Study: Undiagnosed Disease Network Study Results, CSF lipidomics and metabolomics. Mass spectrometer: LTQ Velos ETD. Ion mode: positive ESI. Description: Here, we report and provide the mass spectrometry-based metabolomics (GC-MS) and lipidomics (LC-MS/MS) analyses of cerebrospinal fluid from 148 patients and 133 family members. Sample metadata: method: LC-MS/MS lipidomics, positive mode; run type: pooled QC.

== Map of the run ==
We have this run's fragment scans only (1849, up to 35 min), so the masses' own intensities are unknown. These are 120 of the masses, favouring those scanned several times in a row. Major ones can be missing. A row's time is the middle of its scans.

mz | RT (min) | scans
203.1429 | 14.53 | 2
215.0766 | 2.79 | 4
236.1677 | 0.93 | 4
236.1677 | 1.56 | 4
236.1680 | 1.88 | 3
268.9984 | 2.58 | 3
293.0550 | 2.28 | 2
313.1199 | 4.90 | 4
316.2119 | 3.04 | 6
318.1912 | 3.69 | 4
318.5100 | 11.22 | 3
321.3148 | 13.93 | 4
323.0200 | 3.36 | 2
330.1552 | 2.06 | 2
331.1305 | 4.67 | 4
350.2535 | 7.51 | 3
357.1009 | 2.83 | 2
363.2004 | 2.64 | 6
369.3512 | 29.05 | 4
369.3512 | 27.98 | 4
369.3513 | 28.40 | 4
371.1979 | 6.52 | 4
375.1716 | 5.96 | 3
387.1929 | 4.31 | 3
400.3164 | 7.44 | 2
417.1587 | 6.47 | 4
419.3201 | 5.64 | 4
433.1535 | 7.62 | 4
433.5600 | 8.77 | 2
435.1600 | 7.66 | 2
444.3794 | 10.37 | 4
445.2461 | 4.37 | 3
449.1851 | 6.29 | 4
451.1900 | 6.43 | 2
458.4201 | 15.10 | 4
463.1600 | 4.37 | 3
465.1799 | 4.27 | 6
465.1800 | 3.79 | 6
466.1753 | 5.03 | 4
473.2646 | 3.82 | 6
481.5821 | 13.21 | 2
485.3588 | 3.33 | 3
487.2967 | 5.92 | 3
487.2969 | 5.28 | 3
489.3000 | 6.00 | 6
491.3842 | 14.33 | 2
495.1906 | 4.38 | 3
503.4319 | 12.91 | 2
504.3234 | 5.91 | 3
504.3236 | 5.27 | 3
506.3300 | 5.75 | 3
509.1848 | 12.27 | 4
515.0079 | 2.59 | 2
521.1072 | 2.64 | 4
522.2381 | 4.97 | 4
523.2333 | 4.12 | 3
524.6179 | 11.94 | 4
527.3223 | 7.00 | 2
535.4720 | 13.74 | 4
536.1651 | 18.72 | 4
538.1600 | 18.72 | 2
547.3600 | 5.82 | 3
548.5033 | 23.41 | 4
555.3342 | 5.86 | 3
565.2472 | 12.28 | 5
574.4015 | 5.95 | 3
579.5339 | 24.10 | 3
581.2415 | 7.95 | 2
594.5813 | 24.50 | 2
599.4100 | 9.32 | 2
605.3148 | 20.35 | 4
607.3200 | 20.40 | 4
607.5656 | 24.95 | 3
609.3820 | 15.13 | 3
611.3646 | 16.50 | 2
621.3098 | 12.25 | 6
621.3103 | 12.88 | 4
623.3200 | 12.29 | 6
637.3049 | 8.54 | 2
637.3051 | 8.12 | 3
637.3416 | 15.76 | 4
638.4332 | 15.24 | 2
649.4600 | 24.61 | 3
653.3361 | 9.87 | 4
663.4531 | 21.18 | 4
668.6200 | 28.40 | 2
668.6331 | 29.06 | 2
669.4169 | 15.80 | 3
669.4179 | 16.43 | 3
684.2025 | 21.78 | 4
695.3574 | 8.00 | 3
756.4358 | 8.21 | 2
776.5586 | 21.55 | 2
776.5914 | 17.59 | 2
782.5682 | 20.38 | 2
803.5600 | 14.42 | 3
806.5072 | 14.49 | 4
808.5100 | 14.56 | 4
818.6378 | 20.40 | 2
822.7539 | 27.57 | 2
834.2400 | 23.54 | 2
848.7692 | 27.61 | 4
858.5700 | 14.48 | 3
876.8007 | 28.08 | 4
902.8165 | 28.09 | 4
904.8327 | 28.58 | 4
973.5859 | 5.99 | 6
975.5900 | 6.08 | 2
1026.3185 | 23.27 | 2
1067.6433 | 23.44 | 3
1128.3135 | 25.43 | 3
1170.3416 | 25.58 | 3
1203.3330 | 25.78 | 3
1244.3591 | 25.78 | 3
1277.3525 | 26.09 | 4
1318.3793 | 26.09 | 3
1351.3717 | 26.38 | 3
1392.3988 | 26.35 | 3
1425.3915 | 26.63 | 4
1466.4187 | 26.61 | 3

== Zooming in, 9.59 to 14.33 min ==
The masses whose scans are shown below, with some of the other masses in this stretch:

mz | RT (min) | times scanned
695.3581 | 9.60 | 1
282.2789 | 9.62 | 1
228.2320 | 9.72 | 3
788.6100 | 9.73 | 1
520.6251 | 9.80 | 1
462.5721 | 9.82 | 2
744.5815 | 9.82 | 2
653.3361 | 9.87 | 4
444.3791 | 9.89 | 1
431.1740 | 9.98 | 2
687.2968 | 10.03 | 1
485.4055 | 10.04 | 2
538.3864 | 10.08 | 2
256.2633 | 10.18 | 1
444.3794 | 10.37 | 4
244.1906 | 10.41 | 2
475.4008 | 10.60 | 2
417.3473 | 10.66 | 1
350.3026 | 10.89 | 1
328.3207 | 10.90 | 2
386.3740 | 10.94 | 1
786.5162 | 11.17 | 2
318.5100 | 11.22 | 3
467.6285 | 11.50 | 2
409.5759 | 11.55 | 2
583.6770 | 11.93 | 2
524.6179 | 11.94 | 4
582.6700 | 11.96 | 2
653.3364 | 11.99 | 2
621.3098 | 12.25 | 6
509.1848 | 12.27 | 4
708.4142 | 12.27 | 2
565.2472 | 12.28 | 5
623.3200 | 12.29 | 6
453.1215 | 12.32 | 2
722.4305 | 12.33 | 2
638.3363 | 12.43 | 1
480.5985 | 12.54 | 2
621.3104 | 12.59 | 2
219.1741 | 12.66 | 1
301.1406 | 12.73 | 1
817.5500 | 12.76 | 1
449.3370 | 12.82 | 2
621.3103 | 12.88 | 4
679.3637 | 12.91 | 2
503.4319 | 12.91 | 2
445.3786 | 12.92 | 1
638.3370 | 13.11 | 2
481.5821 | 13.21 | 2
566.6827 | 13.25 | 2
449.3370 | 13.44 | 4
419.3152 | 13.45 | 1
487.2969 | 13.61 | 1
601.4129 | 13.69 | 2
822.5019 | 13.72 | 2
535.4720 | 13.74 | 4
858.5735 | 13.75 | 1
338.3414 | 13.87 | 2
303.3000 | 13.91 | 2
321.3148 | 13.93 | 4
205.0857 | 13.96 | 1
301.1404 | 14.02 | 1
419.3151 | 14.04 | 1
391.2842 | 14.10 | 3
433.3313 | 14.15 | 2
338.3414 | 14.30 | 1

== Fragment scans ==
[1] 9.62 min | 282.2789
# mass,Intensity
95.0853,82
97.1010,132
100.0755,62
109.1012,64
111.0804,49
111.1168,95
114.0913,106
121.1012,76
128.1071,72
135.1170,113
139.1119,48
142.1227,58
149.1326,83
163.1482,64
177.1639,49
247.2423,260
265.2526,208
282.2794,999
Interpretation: Tentatively the lipid FA 18:1 amide (C18H35NO, [M+H]+).
Annotated peaks:
95.0853: C7H11+
97.1010: C7H13+
100.0755: C5H10NO+
109.1012: C8H13+
111.0804: C7H11O+
111.1168: C8H15+
114.0913: C6H12NO+
121.1012: C9H13+
128.1071: C7H14NO+
135.1170: C10H15+
139.1119: C9H15O+
142.1227: C8H16NO+
149.1326: C11H17+
247.2423: C18H31+ loss of H2O + NH3
265.2526: C18H33O+ loss of NH3
282.2794: C18H36NO+ (precursor)

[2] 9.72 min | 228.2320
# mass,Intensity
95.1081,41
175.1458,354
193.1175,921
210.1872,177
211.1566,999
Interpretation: Ion formula probably C14H30NO+. This scan alone may not settle the call. Much of the strong signal is not assigned to this ion.

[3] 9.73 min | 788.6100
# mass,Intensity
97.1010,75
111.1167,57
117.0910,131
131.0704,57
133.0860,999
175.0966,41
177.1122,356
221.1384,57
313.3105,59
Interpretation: [M+NH4]+ of C40H82O13; a weak lead is CCCCCCCCCCCCCCCCOCCOCCOCCOCCOCCOCCOCCOCCOCCOCCOCCOCCO or something close to it. Likely class: Organooxygen compounds.
Annotated peaks:
97.1010: C7H13+
111.1167: C8H15+
117.0910: C6H13O2+
131.0704: C6H11O3+
133.0860: C6H13O3+
175.0966: C8H15O4+
177.1122: C8H17O4+
221.1384: C10H21O5+
313.3105: C20H41O2+

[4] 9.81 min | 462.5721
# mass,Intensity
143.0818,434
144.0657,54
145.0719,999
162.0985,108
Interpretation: Low-mass fragments fit 144.0657 C6H10NO3+, 143.0818 C6H11N2O2+.

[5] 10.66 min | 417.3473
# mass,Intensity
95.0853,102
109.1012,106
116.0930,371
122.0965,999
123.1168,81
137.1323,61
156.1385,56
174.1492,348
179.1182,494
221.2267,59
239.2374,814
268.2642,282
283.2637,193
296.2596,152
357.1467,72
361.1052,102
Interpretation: Ion formula probably C26H45N2O2+.
Annotated peaks:
95.0853: C7H11+
109.1012: C8H13+
122.0965: C8H12N+
123.1168: C9H15+
137.1323: C10H17+
156.1385: C9H18NO+
174.1492: C9H20NO2+
179.1182: C10H15N2O+
221.2267: C16H29+
239.2374: C16H31O+
268.2642: C17H34NO+
283.2637: C18H35O2+
296.2596: C18H34NO2+

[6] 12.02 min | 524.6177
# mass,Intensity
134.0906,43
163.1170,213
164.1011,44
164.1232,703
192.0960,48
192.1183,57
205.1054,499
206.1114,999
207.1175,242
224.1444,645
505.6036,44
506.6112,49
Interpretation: Reads as inorganic or metal-containing ion. This scan alone may not settle the call.

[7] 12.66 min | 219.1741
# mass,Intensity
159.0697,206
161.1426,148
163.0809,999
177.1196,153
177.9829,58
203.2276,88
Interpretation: Ion formula probably C15H23O+. This scan alone may not settle the call. Much of the strong signal is not assigned to this ion.

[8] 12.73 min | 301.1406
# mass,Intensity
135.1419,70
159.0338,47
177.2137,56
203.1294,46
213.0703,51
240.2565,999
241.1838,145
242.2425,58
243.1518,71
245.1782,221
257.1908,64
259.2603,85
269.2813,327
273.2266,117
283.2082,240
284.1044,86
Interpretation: Ion formula probably C16H22NaO4+. This scan alone may not settle the call.

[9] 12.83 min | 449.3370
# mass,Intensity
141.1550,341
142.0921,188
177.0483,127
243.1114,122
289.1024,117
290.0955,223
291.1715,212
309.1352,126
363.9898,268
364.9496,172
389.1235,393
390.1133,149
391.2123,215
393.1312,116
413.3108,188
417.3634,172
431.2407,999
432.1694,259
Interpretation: Ion formula probably C26H45N2O4+. This scan alone may not settle the call. Much of the strong signal is not assigned to this ion.

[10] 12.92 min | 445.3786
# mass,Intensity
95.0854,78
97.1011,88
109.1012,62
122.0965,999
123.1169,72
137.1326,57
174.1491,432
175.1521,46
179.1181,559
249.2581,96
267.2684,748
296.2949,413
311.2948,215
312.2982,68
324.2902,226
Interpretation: Likely formula C28H48N2O2 ([M+H]+, ion C28H49N2O2+). Likely class: Carboxylic acids and derivatives.
Annotated peaks:
95.0854: C7H11+
97.1011: C7H13+
109.1012: C8H13+
122.0965: C8H12N+
123.1169: C9H15+
137.1326: C10H17+
174.1491: C9H20NO2+
179.1181: C10H15N2O+
249.2581: C18H33+
267.2684: C18H35O+
296.2949: C19H38NO+
311.2948: C20H39O2+
324.2902: C20H38NO2+

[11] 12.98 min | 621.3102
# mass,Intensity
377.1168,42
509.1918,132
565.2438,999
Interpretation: The ion is C33H51O7P2+. This scan alone may not settle the call.

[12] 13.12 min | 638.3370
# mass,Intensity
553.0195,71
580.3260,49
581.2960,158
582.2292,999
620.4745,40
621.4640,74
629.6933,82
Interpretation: Ion formula probably C33H54NO7P2+. Another ion of the same compound would help confirm this. Much of the strong signal is not assigned to this ion.

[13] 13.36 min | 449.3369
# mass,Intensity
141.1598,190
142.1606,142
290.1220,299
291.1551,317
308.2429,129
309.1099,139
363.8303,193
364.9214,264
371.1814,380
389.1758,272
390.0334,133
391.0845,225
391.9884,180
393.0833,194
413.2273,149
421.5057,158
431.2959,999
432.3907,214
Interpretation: Ion formula probably C26H45N2O4+. This scan alone may not settle the call. Much of the strong signal is not assigned to this ion.

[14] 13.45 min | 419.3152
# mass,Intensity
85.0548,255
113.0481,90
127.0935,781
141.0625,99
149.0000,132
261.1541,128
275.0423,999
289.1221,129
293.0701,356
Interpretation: Ion formula probably C26H43O4+. This scan alone may not settle the call. Much of the strong signal is not assigned to this ion.

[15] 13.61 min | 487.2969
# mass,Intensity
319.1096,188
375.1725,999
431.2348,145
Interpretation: Tentatively CC(C)(C)c1cc2c(c(C(C)(C)C)c1)OP(=O)(O)Oc1c(cc(C(C)(C)C)cc1C(C)(C)C)C2 (C29H43O4P, [M+H]+). Likely class: Organic phosphoric acids and derivatives.
Chance of each structure for C29H43O4P [M+H]+:
CC(C)(C)c1cc2c(c(C(C)(C)C)c1)OP(=O)(O)Oc1c(cc(C(C)(C)C)cc1C(C)(C)C)C2, p=0.54
CC(C)(C)c1ccc2c(C(C)(C)C)c1Cc1c(C(C)(C)C)ccc(c1C(C)(C)C)OP(=O)(O)O2, p=0.04
COP1(=O)Oc2c(cc(C(C)(C)C)cc2C(C)(C)C)-c2cc(C(C)(C)C)cc(C(C)(C)C)c2O1, p=0.04
CC(C)(C)c1cc2c(c(C(C)(C)C)c1)Cc1c(cc(C(C)(C)C)cc1C(C)(C)C)OP(=O)(O)O2, p=0.04
other, p=0.34
Annotated peaks:
319.1096: C17H20O4P+
375.1725: C21H28O4P+
431.2348: C25H36O4P+ loss of C4H8

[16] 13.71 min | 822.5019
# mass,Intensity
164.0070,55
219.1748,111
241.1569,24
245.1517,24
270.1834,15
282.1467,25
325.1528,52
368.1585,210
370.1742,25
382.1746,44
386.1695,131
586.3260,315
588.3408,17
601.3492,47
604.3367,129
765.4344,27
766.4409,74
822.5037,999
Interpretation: Likely formula C48H69N3O7 ([M+Na]+, ion C48H69N3NaO7+).
Chance of each structure for C48H69N3O7 [M+Na]+:
CC(C)(C)c1cc(Cn2c(=O)n(Cc3cc(C(C)(C)C)c(O)c(C(C)(C)C)c3)c(=O)n(Cc3cc(C(C)(C)C)c(O)c(C(C)(C)CO)c3)c2=O)cc(C(C)(C)C)c1O (in silico), p=0.07
CC(C)(C)c1cc(Cn2c(=O)n(Cc3cc(C(C)(C)C)c(O)c(C(C)(C)C)c3)c(=O)n(C(O)c3cc(C(C)(C)C)c(O)c(C(C)(C)C)c3)c2=O)cc(C(C)(C)C)c1O (in silico), p=0.04
CC(C)(C)c1cc(Cn2c(=O)n(Cc3cc(C(C)(C)C)c(O)c(C(C)(C)C)c3)c(=O)n(Cc3cc(C(C)(C)C)c(O)c(C(C)(C)C)c3O)c2=O)cc(C(C)(C)C)c1O (in silico), p=0.04
other, p=0.85
Annotated peaks:
164.0070: C4H3N3NaO3+
219.1748: C15H23O+
241.1569: C15H22NaO+
245.1517: C14H22NaO2+
270.1834: C16H25NNaO+
282.1467: C16H21NNaO2+
325.1528: C17H22N2NaO3+
368.1585: C18H23N3NaO4+
370.1742: C18H25N3NaO4+
382.1746: C19H25N3NaO4+
386.1695: C18H25N3NaO5+
586.3260: C33H45N3NaO5+
588.3408: C33H47N3NaO5+
766.4409: C44H61N3NaO7+ loss of C4H8
822.5037: C48H69N3NaO7+ (precursor)

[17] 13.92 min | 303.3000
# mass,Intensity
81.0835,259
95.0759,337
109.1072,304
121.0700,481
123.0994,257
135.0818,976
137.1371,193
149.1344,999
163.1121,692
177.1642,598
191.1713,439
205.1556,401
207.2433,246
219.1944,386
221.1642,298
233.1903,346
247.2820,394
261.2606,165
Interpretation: No annotation.

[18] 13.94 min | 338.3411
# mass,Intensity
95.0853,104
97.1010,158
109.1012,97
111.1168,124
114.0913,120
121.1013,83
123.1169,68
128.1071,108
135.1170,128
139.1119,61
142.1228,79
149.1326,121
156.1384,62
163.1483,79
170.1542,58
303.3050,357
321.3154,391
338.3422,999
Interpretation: FA 22:1 amide, C22H43NO, [M+H]+ (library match). Belongs to fatty acid amide.
Annotated peaks:
97.1010: C7H13+
109.1012: C8H13+
111.1168: C8H15+
114.0913: C6H12NO+
121.1013: C9H13+
123.1169: C9H15+
128.1071: C7H14NO+
135.1170: C10H15+
139.1119: C9H15O+
142.1228: C8H16NO+
149.1326: C11H17+
156.1384: C9H18NO+
163.1483: C12H19+
170.1542: C10H20NO+
303.3050: C22H39+ loss of H2O + NH3
321.3154: C22H41O+ loss of NH3
338.3422: C22H44NO+ (precursor)

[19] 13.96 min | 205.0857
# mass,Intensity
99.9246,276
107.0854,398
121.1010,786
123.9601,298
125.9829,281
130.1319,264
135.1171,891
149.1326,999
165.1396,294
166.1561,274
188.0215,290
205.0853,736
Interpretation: The ion is C12H13O3+. This scan alone may not settle the call.

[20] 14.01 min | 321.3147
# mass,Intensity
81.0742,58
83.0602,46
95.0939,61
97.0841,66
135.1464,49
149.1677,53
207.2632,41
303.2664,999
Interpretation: Elutes with scan 18, and the two masses fit one molecule, C22H43NO, as [M+H]+ there and [M+H-NH3]+ here. The ion is then C22H41O+.

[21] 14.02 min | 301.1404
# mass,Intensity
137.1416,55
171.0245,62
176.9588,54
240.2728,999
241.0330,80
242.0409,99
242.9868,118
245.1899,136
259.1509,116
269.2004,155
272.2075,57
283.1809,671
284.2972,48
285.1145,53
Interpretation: The ion is C16H22NaO4+. Another ion of the same compound would help confirm this.

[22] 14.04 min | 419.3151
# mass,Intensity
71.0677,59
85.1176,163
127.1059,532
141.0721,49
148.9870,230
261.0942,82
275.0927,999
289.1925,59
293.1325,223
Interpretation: Ion formula probably C26H43O4+. This scan alone may not settle the call. Much of the strong signal is not assigned to this ion.

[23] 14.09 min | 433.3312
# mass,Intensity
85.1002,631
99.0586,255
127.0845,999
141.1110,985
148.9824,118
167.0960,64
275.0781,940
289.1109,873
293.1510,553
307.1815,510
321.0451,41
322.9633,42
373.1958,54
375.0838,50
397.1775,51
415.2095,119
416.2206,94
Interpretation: Ion formula probably C27H45O4+. This scan alone may not settle the call. Much of the strong signal is not assigned to this ion.

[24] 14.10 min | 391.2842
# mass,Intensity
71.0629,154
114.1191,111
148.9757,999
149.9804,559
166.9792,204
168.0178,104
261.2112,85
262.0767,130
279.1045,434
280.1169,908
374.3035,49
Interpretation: Ion formula probably C24H39O4+. This scan alone may not settle the call. Much of the strong signal is not assigned to this ion.

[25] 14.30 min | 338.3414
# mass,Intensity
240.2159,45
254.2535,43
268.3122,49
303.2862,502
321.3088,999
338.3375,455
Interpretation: The ion is C22H44NO+. This scan alone may not settle the call. Much of the strong signal is not assigned to this ion.

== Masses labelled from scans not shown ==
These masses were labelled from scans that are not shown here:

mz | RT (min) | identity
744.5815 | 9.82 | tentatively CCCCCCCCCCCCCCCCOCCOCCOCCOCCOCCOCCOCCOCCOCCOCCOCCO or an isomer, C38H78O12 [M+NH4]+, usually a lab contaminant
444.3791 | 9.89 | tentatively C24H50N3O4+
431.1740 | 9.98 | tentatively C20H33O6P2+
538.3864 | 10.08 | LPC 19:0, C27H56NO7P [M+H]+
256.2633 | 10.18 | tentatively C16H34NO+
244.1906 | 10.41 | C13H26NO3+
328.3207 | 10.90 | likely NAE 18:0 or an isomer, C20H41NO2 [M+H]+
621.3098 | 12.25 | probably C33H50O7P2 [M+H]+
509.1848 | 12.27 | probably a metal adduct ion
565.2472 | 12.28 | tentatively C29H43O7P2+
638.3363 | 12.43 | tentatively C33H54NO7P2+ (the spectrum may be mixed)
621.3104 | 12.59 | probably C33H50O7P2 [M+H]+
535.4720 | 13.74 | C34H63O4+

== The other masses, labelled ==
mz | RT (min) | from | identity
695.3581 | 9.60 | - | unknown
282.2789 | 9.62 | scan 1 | tentatively FA 18:1 amide, C18H35NO [M+H]+, usually a lab contaminant
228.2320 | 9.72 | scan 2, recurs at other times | tentatively C14H30NO+ (the spectrum may be mixed) (perhaps background, or a peak's tail)
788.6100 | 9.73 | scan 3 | tentatively CCCCCCCCCCCCCCCCOCCOCCOCCOCCOCCOCCOCCOCCOCCOCCOCCOCCO or an isomer, C40H82O13 [M+NH4]+, usually a lab contaminant
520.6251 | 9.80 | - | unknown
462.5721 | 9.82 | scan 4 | unknown
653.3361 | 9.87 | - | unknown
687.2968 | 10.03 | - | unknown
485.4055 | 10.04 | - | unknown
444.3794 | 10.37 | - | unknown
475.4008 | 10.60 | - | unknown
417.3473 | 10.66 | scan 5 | tentatively C26H45N2O2+
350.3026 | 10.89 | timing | probably [M+Na]+ of the molecule that gives 328.3207 (likely NAE 18:0 or an isomer)
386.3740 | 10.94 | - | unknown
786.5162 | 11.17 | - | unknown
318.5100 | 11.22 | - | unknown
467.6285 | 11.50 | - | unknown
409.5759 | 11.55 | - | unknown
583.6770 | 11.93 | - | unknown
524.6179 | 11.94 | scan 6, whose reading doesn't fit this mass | unknown
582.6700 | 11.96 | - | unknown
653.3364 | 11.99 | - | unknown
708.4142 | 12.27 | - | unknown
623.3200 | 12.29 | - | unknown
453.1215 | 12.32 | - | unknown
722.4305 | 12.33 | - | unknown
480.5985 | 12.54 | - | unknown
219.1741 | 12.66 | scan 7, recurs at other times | tentatively C15H23O+ (the spectrum may be mixed) (perhaps background, or a peak's tail)
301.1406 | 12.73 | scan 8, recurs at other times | tentatively C16H22NaO4+ (perhaps background, or a peak's tail)
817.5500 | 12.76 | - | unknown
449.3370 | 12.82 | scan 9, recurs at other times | tentatively C26H45N2O4+ (the spectrum may be mixed) (perhaps background, or a peak's tail)
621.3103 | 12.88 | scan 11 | probably C33H51O7P2+
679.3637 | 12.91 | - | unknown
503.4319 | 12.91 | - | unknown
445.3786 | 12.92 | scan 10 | probably C28H48N2O2 [M+H]+
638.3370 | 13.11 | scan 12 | tentatively C33H54NO7P2+ (the spectrum may be mixed)
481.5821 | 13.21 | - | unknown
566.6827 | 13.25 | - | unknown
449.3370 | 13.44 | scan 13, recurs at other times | tentatively C26H45N2O4+ (the spectrum may be mixed) (perhaps background, or a peak's tail)
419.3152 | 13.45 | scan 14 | tentatively C26H43O4+ (the spectrum may be mixed)
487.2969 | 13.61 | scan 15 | tentatively CC(C)(C)c1cc2c(c(C(C)(C)C)c1)OP(=O)(O)Oc1c(cc(C(C)(C)C)cc1C(C)(C)C)C2, C29H43O4P [M+H]+, usually a lab contaminant
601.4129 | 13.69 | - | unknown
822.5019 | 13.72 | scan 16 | probably C48H69N3O7 [M+Na]+
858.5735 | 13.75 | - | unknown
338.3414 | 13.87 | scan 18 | putatively FA 22:1 amide, C22H43NO [M+H]+, usually a lab contaminant
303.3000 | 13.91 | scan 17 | unknown
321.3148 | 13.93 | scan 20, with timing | probably [M+H-NH3]+ of the molecule that gives 338.3414 (putatively FA 22:1 amide), usually a lab contaminant
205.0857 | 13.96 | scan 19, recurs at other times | probably C12H13O3+ (perhaps background, or a peak's tail)
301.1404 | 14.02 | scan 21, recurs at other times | probably C16H22NaO4+ (perhaps background, or a peak's tail)
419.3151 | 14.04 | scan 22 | tentatively C26H43O4+ (the spectrum may be mixed)
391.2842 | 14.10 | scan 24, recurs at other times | tentatively C24H39O4+ (the spectrum may be mixed) (perhaps background, or a peak's tail)
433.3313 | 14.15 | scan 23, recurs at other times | tentatively C27H45O4+ (the spectrum may be mixed) (perhaps background, or a peak's tail)
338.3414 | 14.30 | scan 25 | probably C22H44NO+ (the spectrum may be mixed)

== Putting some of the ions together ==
- At 10.90 min, 2 masses probably come from one molecule, likely NAE 18:0 or an isomer (C20H41NO2): 328.3207 [M+H]+ and 350.3026 [M+Na]+.
- At 13.87 min, 2 masses probably come from one molecule, putatively FA 22:1 amide (C22H43NO), usually a lab contaminant: 338.3414 [M+H]+ and 321.3148 [M+H-NH3]+.